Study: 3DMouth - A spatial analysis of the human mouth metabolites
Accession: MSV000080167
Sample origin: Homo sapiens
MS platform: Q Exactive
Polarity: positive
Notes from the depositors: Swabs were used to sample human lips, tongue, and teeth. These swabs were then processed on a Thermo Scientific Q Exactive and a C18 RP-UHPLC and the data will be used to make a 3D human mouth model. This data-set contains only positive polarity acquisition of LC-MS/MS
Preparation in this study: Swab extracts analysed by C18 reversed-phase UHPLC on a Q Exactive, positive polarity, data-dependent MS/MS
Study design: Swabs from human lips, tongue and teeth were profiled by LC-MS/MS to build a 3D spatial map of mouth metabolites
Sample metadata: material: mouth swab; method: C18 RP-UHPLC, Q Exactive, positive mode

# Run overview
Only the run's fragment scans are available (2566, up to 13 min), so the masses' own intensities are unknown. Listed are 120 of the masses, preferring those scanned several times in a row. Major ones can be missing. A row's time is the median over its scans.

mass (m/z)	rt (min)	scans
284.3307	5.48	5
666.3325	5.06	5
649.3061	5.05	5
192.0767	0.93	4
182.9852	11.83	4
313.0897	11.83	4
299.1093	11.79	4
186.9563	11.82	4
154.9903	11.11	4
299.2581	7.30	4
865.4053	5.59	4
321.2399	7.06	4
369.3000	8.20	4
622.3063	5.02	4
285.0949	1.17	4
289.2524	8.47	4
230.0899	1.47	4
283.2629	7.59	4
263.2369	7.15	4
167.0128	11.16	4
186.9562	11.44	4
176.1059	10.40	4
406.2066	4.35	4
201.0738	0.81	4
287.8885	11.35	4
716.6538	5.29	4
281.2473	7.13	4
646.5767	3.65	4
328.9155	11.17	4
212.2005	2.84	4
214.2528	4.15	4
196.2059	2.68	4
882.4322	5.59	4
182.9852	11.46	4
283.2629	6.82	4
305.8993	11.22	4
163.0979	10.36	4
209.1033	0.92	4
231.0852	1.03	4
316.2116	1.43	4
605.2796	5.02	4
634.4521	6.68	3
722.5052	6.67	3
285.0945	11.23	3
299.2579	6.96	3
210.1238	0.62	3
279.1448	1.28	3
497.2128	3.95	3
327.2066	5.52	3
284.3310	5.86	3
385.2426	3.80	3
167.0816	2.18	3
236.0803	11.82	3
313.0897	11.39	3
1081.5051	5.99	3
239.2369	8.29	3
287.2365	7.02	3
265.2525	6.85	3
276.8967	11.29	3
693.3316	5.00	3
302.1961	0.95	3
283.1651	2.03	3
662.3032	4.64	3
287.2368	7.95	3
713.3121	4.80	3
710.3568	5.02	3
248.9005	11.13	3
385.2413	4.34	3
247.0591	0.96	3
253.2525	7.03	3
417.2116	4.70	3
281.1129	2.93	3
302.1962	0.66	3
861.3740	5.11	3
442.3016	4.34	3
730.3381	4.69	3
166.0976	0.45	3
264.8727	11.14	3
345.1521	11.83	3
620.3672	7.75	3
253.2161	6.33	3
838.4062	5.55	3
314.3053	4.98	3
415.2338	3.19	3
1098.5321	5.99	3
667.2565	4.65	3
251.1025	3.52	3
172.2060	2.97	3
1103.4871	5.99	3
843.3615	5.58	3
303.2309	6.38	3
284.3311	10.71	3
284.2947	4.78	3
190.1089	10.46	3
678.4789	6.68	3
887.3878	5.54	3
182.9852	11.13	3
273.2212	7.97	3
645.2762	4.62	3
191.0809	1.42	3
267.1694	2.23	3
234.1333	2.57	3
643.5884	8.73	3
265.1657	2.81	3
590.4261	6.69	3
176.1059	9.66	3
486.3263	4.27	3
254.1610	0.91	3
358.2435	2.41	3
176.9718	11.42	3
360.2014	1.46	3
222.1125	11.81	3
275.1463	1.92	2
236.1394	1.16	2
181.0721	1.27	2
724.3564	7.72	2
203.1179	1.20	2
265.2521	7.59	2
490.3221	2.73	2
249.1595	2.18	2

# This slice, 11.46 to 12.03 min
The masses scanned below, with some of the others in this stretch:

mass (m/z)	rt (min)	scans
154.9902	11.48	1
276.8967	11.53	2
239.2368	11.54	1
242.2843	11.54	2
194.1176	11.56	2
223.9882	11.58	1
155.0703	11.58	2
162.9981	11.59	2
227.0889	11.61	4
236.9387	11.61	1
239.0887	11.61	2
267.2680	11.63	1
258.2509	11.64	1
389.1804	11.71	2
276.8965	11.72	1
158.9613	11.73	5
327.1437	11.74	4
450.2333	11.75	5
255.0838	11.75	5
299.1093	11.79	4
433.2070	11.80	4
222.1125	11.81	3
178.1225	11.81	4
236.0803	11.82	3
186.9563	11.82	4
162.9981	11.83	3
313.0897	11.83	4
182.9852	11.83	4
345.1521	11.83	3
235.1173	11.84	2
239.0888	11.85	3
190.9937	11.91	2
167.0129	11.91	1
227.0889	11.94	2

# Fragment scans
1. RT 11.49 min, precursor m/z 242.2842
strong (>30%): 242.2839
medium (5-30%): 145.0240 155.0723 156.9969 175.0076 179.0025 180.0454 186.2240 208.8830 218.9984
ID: Tentative composition C16H36N+.

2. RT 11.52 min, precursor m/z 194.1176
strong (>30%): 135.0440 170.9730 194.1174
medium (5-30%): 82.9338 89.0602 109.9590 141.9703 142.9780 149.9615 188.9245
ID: Composition C11H16NO2+; not identified further.

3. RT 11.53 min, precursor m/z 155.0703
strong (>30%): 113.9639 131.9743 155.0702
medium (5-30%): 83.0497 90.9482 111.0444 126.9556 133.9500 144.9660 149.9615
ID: Composition C8H11O3+; not identified further. Possibly formed in the source. Much of the strong signal is not assigned to this ion.

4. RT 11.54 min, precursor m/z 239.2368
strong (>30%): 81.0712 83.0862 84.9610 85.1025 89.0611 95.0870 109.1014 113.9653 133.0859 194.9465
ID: Tentative composition C16H31O+. This spectrum alone may not be enough to confirm it.

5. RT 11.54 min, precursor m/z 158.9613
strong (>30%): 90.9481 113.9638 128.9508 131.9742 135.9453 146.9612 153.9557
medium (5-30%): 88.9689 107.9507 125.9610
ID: Likely salt cluster ion. Estimated probability 0.80.

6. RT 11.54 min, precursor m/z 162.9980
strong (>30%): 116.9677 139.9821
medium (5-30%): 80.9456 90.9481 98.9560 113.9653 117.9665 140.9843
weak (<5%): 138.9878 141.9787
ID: Likely inorganic or metal-containing ion. Estimated probability 0.80.

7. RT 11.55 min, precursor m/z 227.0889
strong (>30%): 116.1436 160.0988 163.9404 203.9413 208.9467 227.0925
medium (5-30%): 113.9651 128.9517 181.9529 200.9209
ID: Likely inorganic or metal-containing ion. This scan alone may not settle the call. Estimated probability 0.78.

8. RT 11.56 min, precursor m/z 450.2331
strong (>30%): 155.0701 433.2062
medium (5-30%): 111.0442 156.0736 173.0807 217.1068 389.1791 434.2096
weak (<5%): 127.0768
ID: [M+NH4]+ of C20H32O10, probably 1,4,7,14,17,20-hexaoxacyclohexacosane-8,13,21,26-tetrone, O=C1CCCCC(=O)OCCOCCOC(=O)CCCCC(=O)OCCOCCO1. Estimated probability 0.74.
Peaks:
  111.0442: C6H7O2+
  173.0807: C8H13O4+
  217.1068: C10H17O5+
  433.2062: C20H33O10+
Candidates for C20H32O10 [M+NH4]+, with the chance of each:
  1,4,7,14,17,20-hexaoxacyclohexacosane-8,13,21,26-tetrone, O=C1CCCCC(=O)OCCOCCOC(=O)CCCCC(=O)OCCOCCO1 (0.74)
  other (0.26)

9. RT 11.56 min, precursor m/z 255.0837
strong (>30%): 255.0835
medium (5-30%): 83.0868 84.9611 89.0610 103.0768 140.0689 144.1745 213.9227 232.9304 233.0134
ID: Likely inorganic or metal-containing ion. This scan alone may not settle the call. Estimated probability 0.78.

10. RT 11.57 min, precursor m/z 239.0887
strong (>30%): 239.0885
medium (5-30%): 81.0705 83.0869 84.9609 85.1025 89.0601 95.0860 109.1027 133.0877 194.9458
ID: Tentative composition C10H16NaO5+.

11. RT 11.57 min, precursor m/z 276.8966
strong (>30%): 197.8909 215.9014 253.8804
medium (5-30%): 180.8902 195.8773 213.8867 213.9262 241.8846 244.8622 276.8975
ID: Likely inorganic or metal-containing ion. Estimated probability 0.80.

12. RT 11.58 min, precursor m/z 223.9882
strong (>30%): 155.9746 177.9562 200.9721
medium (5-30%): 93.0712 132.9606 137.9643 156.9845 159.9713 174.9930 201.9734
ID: Likely inorganic or metal-containing ion. Estimated probability 0.80.

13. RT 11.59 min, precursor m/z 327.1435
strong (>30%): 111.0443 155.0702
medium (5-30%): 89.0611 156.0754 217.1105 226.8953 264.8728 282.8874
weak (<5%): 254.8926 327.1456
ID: Tentative composition C16H23O7+. This spectrum alone may not be enough to confirm it. Estimated probability 0.53.
Peaks:
  111.0443: C6H7O2+
  327.1456: C16H23O7+ precursor

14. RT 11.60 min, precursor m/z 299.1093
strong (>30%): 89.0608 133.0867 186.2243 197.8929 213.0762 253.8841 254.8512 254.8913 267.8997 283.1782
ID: By mass alone: 133.0867 C6H13O3+. Possible markers: 133.0867 (polyethylene glycol unit).

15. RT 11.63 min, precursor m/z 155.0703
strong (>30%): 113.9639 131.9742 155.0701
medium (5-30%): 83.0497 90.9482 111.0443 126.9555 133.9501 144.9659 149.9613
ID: Likely inorganic or metal-containing ion. Estimated probability 0.80.

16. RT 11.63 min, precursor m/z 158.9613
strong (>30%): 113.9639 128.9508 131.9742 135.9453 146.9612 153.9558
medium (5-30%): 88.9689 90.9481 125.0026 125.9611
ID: Likely salt cluster ion. Estimated probability 0.80.

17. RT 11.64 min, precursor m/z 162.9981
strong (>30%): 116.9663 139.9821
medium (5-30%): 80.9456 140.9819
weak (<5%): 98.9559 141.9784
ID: Likely inorganic or metal-containing ion. Estimated probability 0.80.

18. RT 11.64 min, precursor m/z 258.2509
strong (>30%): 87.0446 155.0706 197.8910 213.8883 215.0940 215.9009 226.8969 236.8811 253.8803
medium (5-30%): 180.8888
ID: No annotation.

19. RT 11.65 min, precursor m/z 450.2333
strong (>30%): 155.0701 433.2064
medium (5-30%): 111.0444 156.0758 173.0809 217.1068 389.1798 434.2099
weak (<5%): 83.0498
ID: [M+NH4]+ of C20H32O10, probably 1,4,7,14,17,20-hexaoxacyclohexacosane-8,13,21,26-tetrone, O=C1CCCCC(=O)OCCOCCOC(=O)CCCCC(=O)OCCOCCO1. Estimated probability 0.74.
Peaks:
  83.0498: C5H7O+
  111.0444: C6H7O2+
  173.0809: C8H13O4+
  217.1068: C10H17O5+
  389.1798: C18H29O9+
  433.2064: C20H33O10+
Candidates for C20H32O10 [M+NH4]+, with the chance of each:
  1,4,7,14,17,20-hexaoxacyclohexacosane-8,13,21,26-tetrone, O=C1CCCCC(=O)OCCOCCOC(=O)CCCCC(=O)OCCOCCO1 (0.74)
  other (0.26)

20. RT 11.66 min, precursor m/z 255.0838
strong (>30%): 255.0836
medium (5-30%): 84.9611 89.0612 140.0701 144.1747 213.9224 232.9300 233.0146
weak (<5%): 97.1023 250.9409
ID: Likely inorganic or metal-containing ion. This scan alone may not settle the call. Estimated probability 0.78.

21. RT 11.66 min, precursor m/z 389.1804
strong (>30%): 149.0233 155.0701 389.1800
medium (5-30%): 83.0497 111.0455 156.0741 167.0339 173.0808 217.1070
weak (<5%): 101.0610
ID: Tentatively 1,4,7,14,17-pentaoxacyclotricosane-8,13,18,23-tetrone, O=C1CCCCC(=O)OCCOC(=O)CCCCC(=O)OCCOCCO1 (C18H28O9, [M+H]+). Estimated probability 0.65.
Peaks:
  83.0497: C5H7O+
  149.0233: C8H5O3+
  167.0339: C8H7O4+
  173.0808: C8H13O4+
  217.1070: C10H17O5+
  389.1800: C18H29O9+ precursor
Candidates for C18H28O9 [M+H]+, with the chance of each:
  1,4,7,14,17-pentaoxacyclotricosane-8,13,18,23-tetrone, O=C1CCCCC(=O)OCCOC(=O)CCCCC(=O)OCCOCCO1 (0.65)
  other (0.35)

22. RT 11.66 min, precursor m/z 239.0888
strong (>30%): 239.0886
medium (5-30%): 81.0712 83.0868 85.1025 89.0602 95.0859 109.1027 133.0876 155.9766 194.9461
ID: Tentative composition C10H16NaO5+.

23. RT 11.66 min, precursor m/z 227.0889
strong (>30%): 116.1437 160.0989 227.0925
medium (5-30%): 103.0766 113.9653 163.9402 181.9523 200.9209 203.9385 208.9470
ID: Likely inorganic or metal-containing ion. This scan alone may not settle the call. Estimated probability 0.78.

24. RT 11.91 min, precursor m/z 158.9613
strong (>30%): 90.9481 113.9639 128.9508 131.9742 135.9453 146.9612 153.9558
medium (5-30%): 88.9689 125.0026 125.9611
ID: Likely salt cluster ion. Estimated probability 0.80.

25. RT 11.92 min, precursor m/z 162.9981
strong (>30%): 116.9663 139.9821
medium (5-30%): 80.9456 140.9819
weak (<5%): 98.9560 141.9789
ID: Likely inorganic or metal-containing ion. Estimated probability 0.80.

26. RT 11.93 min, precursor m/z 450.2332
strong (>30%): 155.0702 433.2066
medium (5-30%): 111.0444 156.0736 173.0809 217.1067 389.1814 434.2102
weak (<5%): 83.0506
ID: [M+NH4]+ of C20H32O10, probably 1,4,7,14,17,20-hexaoxacyclohexacosane-8,13,21,26-tetrone, O=C1CCCCC(=O)OCCOCCOC(=O)CCCCC(=O)OCCOCCO1. Estimated probability 0.74. Likely class: Carboxylic acids and derivatives.
Peaks:
  111.0444: C6H7O2+
  173.0809: C8H13O4+
  217.1067: C10H17O5+
  389.1814: C18H29O9+
  433.2066: C20H33O10+
Candidates for C20H32O10 [M+NH4]+, with the chance of each:
  1,4,7,14,17,20-hexaoxacyclohexacosane-8,13,21,26-tetrone, O=C1CCCCC(=O)OCCOCCOC(=O)CCCCC(=O)OCCOCCO1 (0.74)
  other (0.26)

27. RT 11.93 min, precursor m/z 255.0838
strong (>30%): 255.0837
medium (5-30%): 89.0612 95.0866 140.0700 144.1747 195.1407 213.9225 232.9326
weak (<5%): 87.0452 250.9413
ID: Likely inorganic or metal-containing ion. This scan alone may not settle the call. Estimated probability 0.78.

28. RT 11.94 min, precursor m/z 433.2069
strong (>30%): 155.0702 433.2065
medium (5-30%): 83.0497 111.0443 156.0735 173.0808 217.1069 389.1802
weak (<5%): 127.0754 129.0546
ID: Tentatively 1,4,7,14,17,20-hexaoxacyclohexacosane-8,13,21,26-tetrone, O=C1CCCCC(=O)OCCOCCOC(=O)CCCCC(=O)OCCOCCO1 (C20H32O10, [M+H]+). Estimated probability 0.67.
Peaks:
  83.0497: C5H7O+
  111.0443: C6H7O2+
  127.0754: C7H11O2+
  129.0546: C6H9O3+
  173.0808: C8H13O4+
  217.1069: C10H17O5+
  389.1802: C18H29O9+
  433.2065: C20H33O10+ precursor
Candidates for C20H32O10 [M+H]+, with the chance of each:
  1,4,7,14,17,20-hexaoxacyclohexacosane-8,13,21,26-tetrone, O=C1CCCCC(=O)OCCOCCOC(=O)CCCCC(=O)OCCOCCO1 (0.67)
  other (0.33)

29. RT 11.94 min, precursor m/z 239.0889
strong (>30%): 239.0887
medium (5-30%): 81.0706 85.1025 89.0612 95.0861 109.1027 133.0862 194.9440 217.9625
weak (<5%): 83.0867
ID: Tentative composition C10H16NaO5+.

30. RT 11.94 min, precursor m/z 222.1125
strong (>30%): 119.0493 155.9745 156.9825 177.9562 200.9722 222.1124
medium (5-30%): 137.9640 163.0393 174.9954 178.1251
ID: Composition C12H16NO3+; not identified further. This scan alone may not settle the call. Much of the strong signal is not assigned to this ion.

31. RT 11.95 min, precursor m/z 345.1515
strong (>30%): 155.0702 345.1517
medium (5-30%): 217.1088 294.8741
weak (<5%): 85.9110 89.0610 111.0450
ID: Tentatively bis[2-(2-hydroxyethoxy)ethyl] hexanedioate, O=C(CCCCC(=O)OCCOCCO)OCCOCCO (C14H26O8, [M+Na]+). This ion alone may not settle the call. Estimated probability 0.69.
Peaks:
  111.0450: C6H7O2+
  345.1517: C14H26NaO8+ precursor

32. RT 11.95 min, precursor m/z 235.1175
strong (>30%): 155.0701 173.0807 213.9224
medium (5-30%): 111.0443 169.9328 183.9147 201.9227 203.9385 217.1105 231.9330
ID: Ion C10H19O6+, likely [M+H]+ of C10H18O6; structure open. Much of the strong signal is not assigned to this ion.

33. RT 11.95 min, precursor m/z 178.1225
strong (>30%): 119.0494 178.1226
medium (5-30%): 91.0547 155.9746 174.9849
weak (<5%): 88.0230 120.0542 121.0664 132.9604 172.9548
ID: Tentative composition C11H16NO+. This scan alone may not settle the call. Estimated probability 0.85.
Peaks:
  91.0547: C7H7+
  119.0494: C8H7O+
  178.1226: C11H16NO+ precursor

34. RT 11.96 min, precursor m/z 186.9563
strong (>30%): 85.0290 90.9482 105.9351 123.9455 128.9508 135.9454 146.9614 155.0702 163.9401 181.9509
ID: Likely inorganic or metal-containing ion. Estimated probability 0.80.

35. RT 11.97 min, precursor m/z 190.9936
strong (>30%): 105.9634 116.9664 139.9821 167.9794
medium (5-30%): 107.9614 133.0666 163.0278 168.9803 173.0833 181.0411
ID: Likely inorganic or metal-containing ion. Estimated probability 0.80.

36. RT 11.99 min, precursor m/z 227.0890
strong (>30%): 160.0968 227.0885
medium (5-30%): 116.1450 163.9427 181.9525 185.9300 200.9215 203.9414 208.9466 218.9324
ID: Likely inorganic or metal-containing ion. This scan alone may not settle the call. Estimated probability 0.78.

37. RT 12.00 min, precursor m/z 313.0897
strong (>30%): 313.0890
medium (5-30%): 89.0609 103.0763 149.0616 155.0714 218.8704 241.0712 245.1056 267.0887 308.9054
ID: By mass alone: 103.0763 C5H11O2+.

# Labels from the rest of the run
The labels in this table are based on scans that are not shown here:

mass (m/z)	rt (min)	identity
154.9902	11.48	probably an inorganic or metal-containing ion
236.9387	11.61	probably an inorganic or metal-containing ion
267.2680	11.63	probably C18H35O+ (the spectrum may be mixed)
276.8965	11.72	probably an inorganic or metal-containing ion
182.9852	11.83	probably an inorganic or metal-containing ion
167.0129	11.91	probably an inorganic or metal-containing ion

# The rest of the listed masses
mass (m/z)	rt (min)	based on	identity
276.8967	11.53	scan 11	probably an inorganic or metal-containing ion
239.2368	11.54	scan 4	tentatively C16H31O+
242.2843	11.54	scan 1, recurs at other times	tentatively C16H36N+ (perhaps background, or a peak's tail)
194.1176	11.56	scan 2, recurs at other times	probably C11H16NO2+ (perhaps background, or a peak's tail)
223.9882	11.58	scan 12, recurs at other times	probably an inorganic or metal-containing ion (perhaps background, or a peak's tail)
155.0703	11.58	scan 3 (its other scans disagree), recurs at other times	probably C8H11O3+ (the spectrum may be mixed) (perhaps background, or a peak's tail)
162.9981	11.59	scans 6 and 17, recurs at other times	probably an inorganic or metal-containing ion (perhaps background, or a peak's tail)
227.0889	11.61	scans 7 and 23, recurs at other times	probably an inorganic or metal-containing ion (perhaps background, or a peak's tail)
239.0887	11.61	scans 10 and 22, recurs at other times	tentatively C10H16NaO5+ (perhaps background, or a peak's tail)
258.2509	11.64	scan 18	unassigned
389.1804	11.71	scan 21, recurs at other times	tentatively 1,4,7,14,17-pentaoxacyclotricosane-8,13,18,23-tetrone, C18H28O9 [M+H]+, usually a lab contaminant (perhaps background, or a peak's tail)
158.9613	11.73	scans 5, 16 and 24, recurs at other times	probably a salt cluster ion (perhaps background, or a peak's tail)
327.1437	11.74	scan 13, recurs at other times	tentatively C16H23O7+ (perhaps background, or a peak's tail)
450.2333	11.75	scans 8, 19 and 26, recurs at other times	likely 1,4,7,14,17,20-hexaoxacyclohexacosane-8,13,21,26-tetrone, C20H32O10 [M+NH4]+, usually a lab contaminant (perhaps background, or a peak's tail)
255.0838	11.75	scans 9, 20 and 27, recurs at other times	probably an inorganic or metal-containing ion (perhaps background, or a peak's tail)
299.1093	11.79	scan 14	unassigned
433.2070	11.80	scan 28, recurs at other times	tentatively 1,4,7,14,17,20-hexaoxacyclohexacosane-8,13,21,26-tetrone, C20H32O10 [M+H]+, usually a lab contaminant (perhaps background, or a peak's tail)
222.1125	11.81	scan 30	probably C12H16NO3+ (the spectrum may be mixed)
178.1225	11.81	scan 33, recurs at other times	tentatively C11H16NO+ (perhaps background, or a peak's tail)
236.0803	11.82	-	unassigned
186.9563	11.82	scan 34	probably an inorganic or metal-containing ion
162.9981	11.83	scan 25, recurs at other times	probably an inorganic or metal-containing ion (perhaps background, or a peak's tail)
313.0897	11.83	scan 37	unassigned
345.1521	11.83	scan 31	tentatively bis[2-(2-hydroxyethoxy)ethyl] hexanedioate, C14H26O8 [M+Na]+, usually a lab contaminant
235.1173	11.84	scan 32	probably C10H18O6 [M+H]+ (the spectrum may be mixed)
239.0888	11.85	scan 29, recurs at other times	tentatively C10H16NaO5+ (perhaps background, or a peak's tail)
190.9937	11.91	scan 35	probably an inorganic or metal-containing ion
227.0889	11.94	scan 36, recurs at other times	probably an inorganic or metal-containing ion (perhaps background, or a peak's tail)